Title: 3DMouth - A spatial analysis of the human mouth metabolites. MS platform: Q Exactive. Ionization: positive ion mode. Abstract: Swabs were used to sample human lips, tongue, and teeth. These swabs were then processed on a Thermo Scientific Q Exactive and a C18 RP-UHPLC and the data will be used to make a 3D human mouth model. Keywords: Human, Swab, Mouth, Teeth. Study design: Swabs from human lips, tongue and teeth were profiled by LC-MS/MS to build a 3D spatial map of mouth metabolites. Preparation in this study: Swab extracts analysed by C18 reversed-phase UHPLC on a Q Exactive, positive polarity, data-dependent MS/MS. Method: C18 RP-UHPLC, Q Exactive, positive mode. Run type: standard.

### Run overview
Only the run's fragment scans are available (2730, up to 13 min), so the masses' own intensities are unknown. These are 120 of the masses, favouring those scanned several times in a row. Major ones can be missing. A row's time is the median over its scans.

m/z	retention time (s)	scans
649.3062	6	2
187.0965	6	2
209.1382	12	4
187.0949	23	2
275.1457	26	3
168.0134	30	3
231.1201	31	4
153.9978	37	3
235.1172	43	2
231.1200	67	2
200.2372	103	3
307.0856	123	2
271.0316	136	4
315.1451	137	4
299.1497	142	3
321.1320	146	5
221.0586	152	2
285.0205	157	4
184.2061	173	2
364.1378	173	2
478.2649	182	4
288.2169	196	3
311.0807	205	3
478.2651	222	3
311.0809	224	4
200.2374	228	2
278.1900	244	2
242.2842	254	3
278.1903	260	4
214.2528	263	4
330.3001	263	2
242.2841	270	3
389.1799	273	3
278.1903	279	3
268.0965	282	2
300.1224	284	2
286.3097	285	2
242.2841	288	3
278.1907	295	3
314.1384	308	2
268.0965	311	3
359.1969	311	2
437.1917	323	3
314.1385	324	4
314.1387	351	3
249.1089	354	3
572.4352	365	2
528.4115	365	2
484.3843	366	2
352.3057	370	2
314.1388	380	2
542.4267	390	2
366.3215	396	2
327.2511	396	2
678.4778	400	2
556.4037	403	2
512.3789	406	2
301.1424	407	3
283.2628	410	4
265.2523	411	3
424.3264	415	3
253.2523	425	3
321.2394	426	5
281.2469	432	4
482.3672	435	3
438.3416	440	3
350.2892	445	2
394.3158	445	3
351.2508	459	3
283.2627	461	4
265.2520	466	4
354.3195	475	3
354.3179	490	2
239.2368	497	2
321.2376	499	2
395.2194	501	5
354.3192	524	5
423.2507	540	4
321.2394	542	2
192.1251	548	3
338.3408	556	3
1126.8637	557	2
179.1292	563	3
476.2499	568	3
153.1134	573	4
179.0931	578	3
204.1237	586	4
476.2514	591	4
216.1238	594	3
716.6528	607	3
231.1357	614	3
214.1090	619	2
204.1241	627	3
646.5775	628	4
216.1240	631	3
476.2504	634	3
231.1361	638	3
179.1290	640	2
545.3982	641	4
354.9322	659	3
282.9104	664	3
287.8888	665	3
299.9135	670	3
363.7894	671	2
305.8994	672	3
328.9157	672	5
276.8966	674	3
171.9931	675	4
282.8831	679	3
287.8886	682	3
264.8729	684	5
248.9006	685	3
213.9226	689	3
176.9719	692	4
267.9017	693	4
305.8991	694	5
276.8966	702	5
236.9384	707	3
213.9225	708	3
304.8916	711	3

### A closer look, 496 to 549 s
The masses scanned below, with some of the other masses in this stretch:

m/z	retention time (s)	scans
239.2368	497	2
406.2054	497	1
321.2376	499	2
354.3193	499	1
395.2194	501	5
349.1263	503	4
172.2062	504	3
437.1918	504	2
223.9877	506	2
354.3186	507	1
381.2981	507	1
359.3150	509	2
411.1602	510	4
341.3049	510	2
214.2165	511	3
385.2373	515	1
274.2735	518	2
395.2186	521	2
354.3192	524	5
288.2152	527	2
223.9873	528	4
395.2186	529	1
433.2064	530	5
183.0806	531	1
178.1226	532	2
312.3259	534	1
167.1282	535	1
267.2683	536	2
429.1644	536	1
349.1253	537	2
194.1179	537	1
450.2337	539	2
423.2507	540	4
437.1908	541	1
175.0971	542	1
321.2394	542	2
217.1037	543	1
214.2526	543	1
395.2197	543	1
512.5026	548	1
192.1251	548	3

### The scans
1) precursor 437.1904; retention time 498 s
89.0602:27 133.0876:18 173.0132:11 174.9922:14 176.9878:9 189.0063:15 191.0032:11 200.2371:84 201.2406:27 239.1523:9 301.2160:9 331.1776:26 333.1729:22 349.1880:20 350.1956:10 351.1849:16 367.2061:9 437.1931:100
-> By mass alone: 89.0602 C4H9O2+. No confident formula. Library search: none.

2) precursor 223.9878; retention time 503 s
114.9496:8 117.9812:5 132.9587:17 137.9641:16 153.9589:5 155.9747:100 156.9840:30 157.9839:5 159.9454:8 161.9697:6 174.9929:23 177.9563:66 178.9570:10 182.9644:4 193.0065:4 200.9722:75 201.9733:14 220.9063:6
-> Likely inorganic or metal-containing ion. Confidence 0.80.

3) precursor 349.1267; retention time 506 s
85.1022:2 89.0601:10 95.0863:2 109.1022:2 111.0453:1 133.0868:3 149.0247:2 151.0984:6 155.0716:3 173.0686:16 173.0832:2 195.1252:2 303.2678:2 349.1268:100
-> By mass alone: 109.1022 C8H13+, 95.0863 C7H11+, 89.0601 C4H9O2+, 85.1022 C6H13+. No confident formula. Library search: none.

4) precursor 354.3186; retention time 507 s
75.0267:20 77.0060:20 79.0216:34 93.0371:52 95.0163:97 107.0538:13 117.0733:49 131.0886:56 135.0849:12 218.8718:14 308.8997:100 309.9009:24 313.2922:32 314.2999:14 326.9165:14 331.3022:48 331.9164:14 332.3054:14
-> No confident formula. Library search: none.

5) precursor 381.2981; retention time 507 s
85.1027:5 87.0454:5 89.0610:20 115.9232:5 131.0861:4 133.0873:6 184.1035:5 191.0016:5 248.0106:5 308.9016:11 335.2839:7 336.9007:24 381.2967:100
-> Ion formula probably C21H42NaO4+.

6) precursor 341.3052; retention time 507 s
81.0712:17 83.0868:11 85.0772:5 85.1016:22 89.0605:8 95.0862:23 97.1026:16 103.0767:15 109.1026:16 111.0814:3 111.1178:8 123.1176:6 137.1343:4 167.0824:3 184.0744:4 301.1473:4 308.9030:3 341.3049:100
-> Tentatively the lipid MG 18:0 (C21H42O4, [M+H-H2O]+). Confidence 0.69.

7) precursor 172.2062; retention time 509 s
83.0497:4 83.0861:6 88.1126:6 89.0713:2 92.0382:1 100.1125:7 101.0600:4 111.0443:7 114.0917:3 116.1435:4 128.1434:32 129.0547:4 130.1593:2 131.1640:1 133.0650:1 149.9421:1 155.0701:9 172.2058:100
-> Losses from the precursor: C4H8 to 116.1435. C11H26N+; most likely C11H25N as [M+H]+. No structure assigned. A better scan would help confirm this. Confidence 0.78.

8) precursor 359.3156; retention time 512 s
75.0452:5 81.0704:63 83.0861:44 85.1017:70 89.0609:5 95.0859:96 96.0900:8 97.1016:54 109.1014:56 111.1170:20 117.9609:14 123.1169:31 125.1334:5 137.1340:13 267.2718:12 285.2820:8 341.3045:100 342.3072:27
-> Appears at about the same time as scan 6, and the two masses fit one molecule, C21H42O4, as [M+H-H2O]+ there and [M+H]+ here. [M+H]+ of C21H42O4. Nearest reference: MG 18:0; the fit is partial. The spectrum gives chain length, not branching or attachment site.

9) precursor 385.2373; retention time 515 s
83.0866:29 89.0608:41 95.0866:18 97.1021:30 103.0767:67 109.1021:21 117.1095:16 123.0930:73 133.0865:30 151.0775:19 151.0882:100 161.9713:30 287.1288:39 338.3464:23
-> C22H34NaO4+; most likely C22H34O4 as [M+Na]+. No structure assigned. A better scan would help confirm this. Confidence 0.74.
Structure candidates for C22H34O4 [M+Na]+, most likely first:
  Diheptyl phthalate, CCCCCCCOC(=O)c1ccccc1C(=O)OCCCCCCC (8%)
  diheptyl benzene-1,4-dicarboxylate, CCCCCCCOC(=O)c1ccc(C(=O)OCCCCCCC)cc1 (6%)
  Diisoheptyl phthalate, CC(C)CCCCOC(=O)c1ccccc1C(=O)OCCCCC(C)C (3%)
  not listed (83%)

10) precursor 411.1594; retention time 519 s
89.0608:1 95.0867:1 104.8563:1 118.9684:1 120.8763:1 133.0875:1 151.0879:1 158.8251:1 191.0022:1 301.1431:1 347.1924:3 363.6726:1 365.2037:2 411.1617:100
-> Ion formula probably C18H28NaO9+. This ion alone may not settle the call.

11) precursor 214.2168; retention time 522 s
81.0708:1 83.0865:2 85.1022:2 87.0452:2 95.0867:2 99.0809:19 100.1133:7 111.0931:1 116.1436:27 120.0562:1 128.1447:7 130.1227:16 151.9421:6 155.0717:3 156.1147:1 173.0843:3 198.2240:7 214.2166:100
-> C13H28NO+; most likely C13H27NO as [M+H]+. No structure assigned. A better scan would help confirm this. Confidence 0.91.

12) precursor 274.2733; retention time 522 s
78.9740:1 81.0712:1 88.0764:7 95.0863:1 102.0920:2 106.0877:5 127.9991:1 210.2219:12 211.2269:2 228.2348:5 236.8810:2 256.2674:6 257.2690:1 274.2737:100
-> Composition C16H36NO2+; not identified further. A better scan would help confirm this. Confidence 0.92.

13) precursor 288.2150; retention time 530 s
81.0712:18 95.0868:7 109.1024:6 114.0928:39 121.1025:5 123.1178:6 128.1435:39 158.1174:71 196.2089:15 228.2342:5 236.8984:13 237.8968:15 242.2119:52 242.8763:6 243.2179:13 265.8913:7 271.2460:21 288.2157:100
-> Losses from the precursor: CH2O2 to 242.2119. By mass alone: 128.1435 C8H18N+, 123.1178 C9H15+, 81.0712 C6H9+. Candidate ion formulas, none certain: C15H30NO4+, score 0.56. Top candidate: [M+H]+ of C15H29NO4. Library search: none.

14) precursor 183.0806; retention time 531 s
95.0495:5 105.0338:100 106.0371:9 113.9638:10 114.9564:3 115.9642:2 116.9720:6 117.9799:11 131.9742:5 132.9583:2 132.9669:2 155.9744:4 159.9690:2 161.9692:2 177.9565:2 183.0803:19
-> Losses from the precursor: C6H6 to 105.0338. Likely Benzophenone, O=C(c1ccccc1)c1ccccc1 (C13H10O, [M+H]+). Confidence 0.78.
Structure candidates for C13H10O [M+H]+, most likely first:
  Benzophenone, O=C(c1ccccc1)c1ccccc1 (78%)
  not listed (22%)

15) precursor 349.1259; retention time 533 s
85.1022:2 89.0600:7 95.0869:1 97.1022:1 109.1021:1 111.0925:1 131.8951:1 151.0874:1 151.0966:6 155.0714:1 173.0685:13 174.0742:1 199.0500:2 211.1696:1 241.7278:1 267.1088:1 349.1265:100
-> By mass alone: 111.0925 C6H11N2+, 109.1021 C8H13+, 95.0869 C7H11+, 89.0600 C4H9O2+, 85.1022 C6H13+. Candidate ion formulas, none certain: C13H21N2O9+, score 0.26. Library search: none.

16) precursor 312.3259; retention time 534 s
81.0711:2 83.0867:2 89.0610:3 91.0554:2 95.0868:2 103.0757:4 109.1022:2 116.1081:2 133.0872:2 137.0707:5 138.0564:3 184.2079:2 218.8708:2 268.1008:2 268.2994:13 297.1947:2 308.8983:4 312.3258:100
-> C20H42NO+; most likely C20H41NO as [M+H]+. No structure assigned.

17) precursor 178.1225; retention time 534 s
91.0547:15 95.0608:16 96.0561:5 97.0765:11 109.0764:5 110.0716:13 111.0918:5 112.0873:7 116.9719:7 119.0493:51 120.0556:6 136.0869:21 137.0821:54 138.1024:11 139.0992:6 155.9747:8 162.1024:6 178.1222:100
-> Losses from the precursor: C3H9N to 119.0493. Ion formula probably C11H16NO+. A better scan would help confirm this.

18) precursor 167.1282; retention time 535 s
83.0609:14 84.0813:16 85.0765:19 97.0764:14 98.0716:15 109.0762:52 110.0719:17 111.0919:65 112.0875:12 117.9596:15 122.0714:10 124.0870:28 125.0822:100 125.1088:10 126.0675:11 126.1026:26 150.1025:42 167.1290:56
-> Losses from the precursor: NH3 to 150.1025, C3H6 to 125.0822, C2H7N to 122.0714. C8H15N4+; most likely C8H14N4 as [M+H]+. No structure assigned. Confidence 0.85.

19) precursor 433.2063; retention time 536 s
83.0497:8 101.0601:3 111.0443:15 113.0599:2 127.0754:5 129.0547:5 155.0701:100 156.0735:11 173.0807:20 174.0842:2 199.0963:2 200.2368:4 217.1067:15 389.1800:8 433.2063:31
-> [M+H]+ of C20H32O10; best candidate, uncertain: 1,4,7,14,17,20-hexaoxacyclohexacosane-8,13,21,26-tetrone, O=C1CCCCC(=O)OCCOCCOC(=O)CCCCC(=O)OCCOCCO1. Confidence 0.67. Likely class: Carboxylic acids and derivatives.
Structure candidates for C20H32O10 [M+H]+, most likely first:
  1,4,7,14,17,20-hexaoxacyclohexacosane-8,13,21,26-tetrone, O=C1CCCCC(=O)OCCOCCOC(=O)CCCCC(=O)OCCOCCO1 (67%)
  not listed (33%)

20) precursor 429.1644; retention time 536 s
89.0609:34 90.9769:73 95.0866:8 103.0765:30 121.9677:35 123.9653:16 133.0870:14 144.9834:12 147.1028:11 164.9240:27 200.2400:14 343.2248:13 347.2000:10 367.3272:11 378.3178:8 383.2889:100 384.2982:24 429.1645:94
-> By mass alone: 95.0866 C7H11+, 89.0609 C4H9O2+. No confident formula. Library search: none.

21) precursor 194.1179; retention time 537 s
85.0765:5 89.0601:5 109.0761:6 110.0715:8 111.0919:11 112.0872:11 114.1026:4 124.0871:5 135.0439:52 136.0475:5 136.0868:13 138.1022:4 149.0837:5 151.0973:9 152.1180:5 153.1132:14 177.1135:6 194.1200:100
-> Losses from the precursor: C3H9N to 135.0439. Composition C11H16NO2+; not identified further. A better scan would help confirm this. Confidence 0.97.

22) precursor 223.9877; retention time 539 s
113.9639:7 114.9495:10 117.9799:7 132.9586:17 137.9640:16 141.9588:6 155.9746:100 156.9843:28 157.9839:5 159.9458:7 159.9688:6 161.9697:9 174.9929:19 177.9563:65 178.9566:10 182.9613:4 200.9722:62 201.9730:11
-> Likely inorganic or metal-containing ion. Confidence 0.80.

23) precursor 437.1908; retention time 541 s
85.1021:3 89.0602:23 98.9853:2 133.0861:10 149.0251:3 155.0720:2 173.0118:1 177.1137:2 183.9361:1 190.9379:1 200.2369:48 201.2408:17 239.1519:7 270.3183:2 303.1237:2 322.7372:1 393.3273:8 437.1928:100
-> By mass alone: 89.0602 C4H9O2+, 85.1021 C6H13+. No confident formula. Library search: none.

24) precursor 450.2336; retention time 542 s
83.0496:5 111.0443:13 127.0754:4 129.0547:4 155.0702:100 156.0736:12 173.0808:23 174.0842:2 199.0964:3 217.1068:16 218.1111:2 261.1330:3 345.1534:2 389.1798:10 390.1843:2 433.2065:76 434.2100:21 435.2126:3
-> Losses from the precursor: NH3 to 433.2065. Likely 1,4,7,14,17,20-hexaoxacyclohexacosane-8,13,21,26-tetrone, O=C1CCCCC(=O)OCCOCCOC(=O)CCCCC(=O)OCCOCCO1 (C20H32O10, [M+NH4]+). Confidence 0.74.
Structure candidates for C20H32O10 [M+NH4]+, most likely first:
  1,4,7,14,17,20-hexaoxacyclohexacosane-8,13,21,26-tetrone, O=C1CCCCC(=O)OCCOCCOC(=O)CCCCC(=O)OCCOCCO1 (74%)
  not listed (26%)

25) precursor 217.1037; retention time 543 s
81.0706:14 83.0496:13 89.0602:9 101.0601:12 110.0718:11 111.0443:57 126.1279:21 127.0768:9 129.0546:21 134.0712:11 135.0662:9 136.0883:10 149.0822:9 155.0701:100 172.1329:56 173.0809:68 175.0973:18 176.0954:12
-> By mass alone: 89.0602 C4H9O2+, 81.0706 C6H9+. No confident formula. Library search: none.

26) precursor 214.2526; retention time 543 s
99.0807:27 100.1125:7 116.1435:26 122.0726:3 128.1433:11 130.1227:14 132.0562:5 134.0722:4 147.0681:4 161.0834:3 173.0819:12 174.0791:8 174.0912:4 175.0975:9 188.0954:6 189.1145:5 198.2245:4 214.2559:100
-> Ion formula probably C14H32N+. A better scan would help confirm this.

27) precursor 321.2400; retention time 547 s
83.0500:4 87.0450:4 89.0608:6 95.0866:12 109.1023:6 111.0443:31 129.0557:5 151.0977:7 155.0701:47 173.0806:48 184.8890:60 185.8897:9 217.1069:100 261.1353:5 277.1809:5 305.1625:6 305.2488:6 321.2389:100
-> Ion formula probably C18H34NaO3+. A better scan would help confirm this.

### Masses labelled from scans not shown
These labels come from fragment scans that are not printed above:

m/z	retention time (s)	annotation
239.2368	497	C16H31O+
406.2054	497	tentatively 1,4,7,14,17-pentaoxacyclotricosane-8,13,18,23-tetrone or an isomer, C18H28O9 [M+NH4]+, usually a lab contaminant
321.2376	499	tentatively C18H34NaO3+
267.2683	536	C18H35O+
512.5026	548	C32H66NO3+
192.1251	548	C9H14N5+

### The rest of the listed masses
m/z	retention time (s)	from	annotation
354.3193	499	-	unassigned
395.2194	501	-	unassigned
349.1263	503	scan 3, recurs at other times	unassigned (perhaps background, or a peak's tail)
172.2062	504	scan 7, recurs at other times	probably C11H25N [M+H]+ (perhaps background, or a peak's tail)
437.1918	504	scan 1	unassigned
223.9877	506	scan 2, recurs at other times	probably an inorganic or metal-containing ion (perhaps background, or a peak's tail)
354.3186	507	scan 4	unassigned
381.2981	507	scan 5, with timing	probably [M+Na]+ of the molecule that gives 359.3150 (tentatively MG 18:0 or an isomer)
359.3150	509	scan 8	tentatively MG 18:0 or an isomer, C21H42O4 [M+H]+
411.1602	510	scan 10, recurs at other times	tentatively C18H28NaO9+ (perhaps background, or a peak's tail)
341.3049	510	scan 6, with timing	probably [M+H-H2O]+ of the molecule that gives 359.3150 (tentatively MG 18:0 or an isomer)
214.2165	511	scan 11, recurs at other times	probably C13H27NO [M+H]+ (perhaps background, or a peak's tail)
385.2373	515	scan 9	probably C22H34O4 [M+Na]+
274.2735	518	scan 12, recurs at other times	probably C16H36NO2+ (perhaps background, or a peak's tail)
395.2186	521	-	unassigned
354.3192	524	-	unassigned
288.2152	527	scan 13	unassigned
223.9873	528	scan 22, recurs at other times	probably an inorganic or metal-containing ion (perhaps background, or a peak's tail)
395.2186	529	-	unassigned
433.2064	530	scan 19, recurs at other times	tentatively 1,4,7,14,17,20-hexaoxacyclohexacosane-8,13,21,26-tetrone, C20H32O10 [M+H]+, usually a lab contaminant (perhaps background, or a peak's tail)
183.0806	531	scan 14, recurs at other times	likely Benzophenone, C13H10O [M+H]+, usually a lab contaminant (perhaps background, or a peak's tail)
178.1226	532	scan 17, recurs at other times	tentatively C11H16NO+ (perhaps background, or a peak's tail)
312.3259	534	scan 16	probably C20H41NO [M+H]+
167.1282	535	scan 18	probably C8H14N4 [M+H]+
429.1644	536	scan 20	unassigned
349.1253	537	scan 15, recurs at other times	unassigned (perhaps background, or a peak's tail)
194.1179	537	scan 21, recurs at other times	probably C11H16NO2+ (perhaps background, or a peak's tail)
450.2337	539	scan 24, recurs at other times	likely 1,4,7,14,17,20-hexaoxacyclohexacosane-8,13,21,26-tetrone, C20H32O10 [M+NH4]+, usually a lab contaminant (perhaps background, or a peak's tail)
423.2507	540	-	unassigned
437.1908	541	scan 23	unassigned
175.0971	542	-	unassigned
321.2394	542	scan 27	tentatively C18H34NaO3+
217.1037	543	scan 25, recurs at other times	unassigned (perhaps background, or a peak's tail)
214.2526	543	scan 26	tentatively C14H32N+
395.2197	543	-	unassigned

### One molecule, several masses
- At 509 s, 3 masses probably come from one molecule, tentatively MG 18:0 or an isomer (C21H42O4): 359.3150 [M+H]+, 381.2981 [M+Na]+ and 341.3049 [M+H-H2O]+.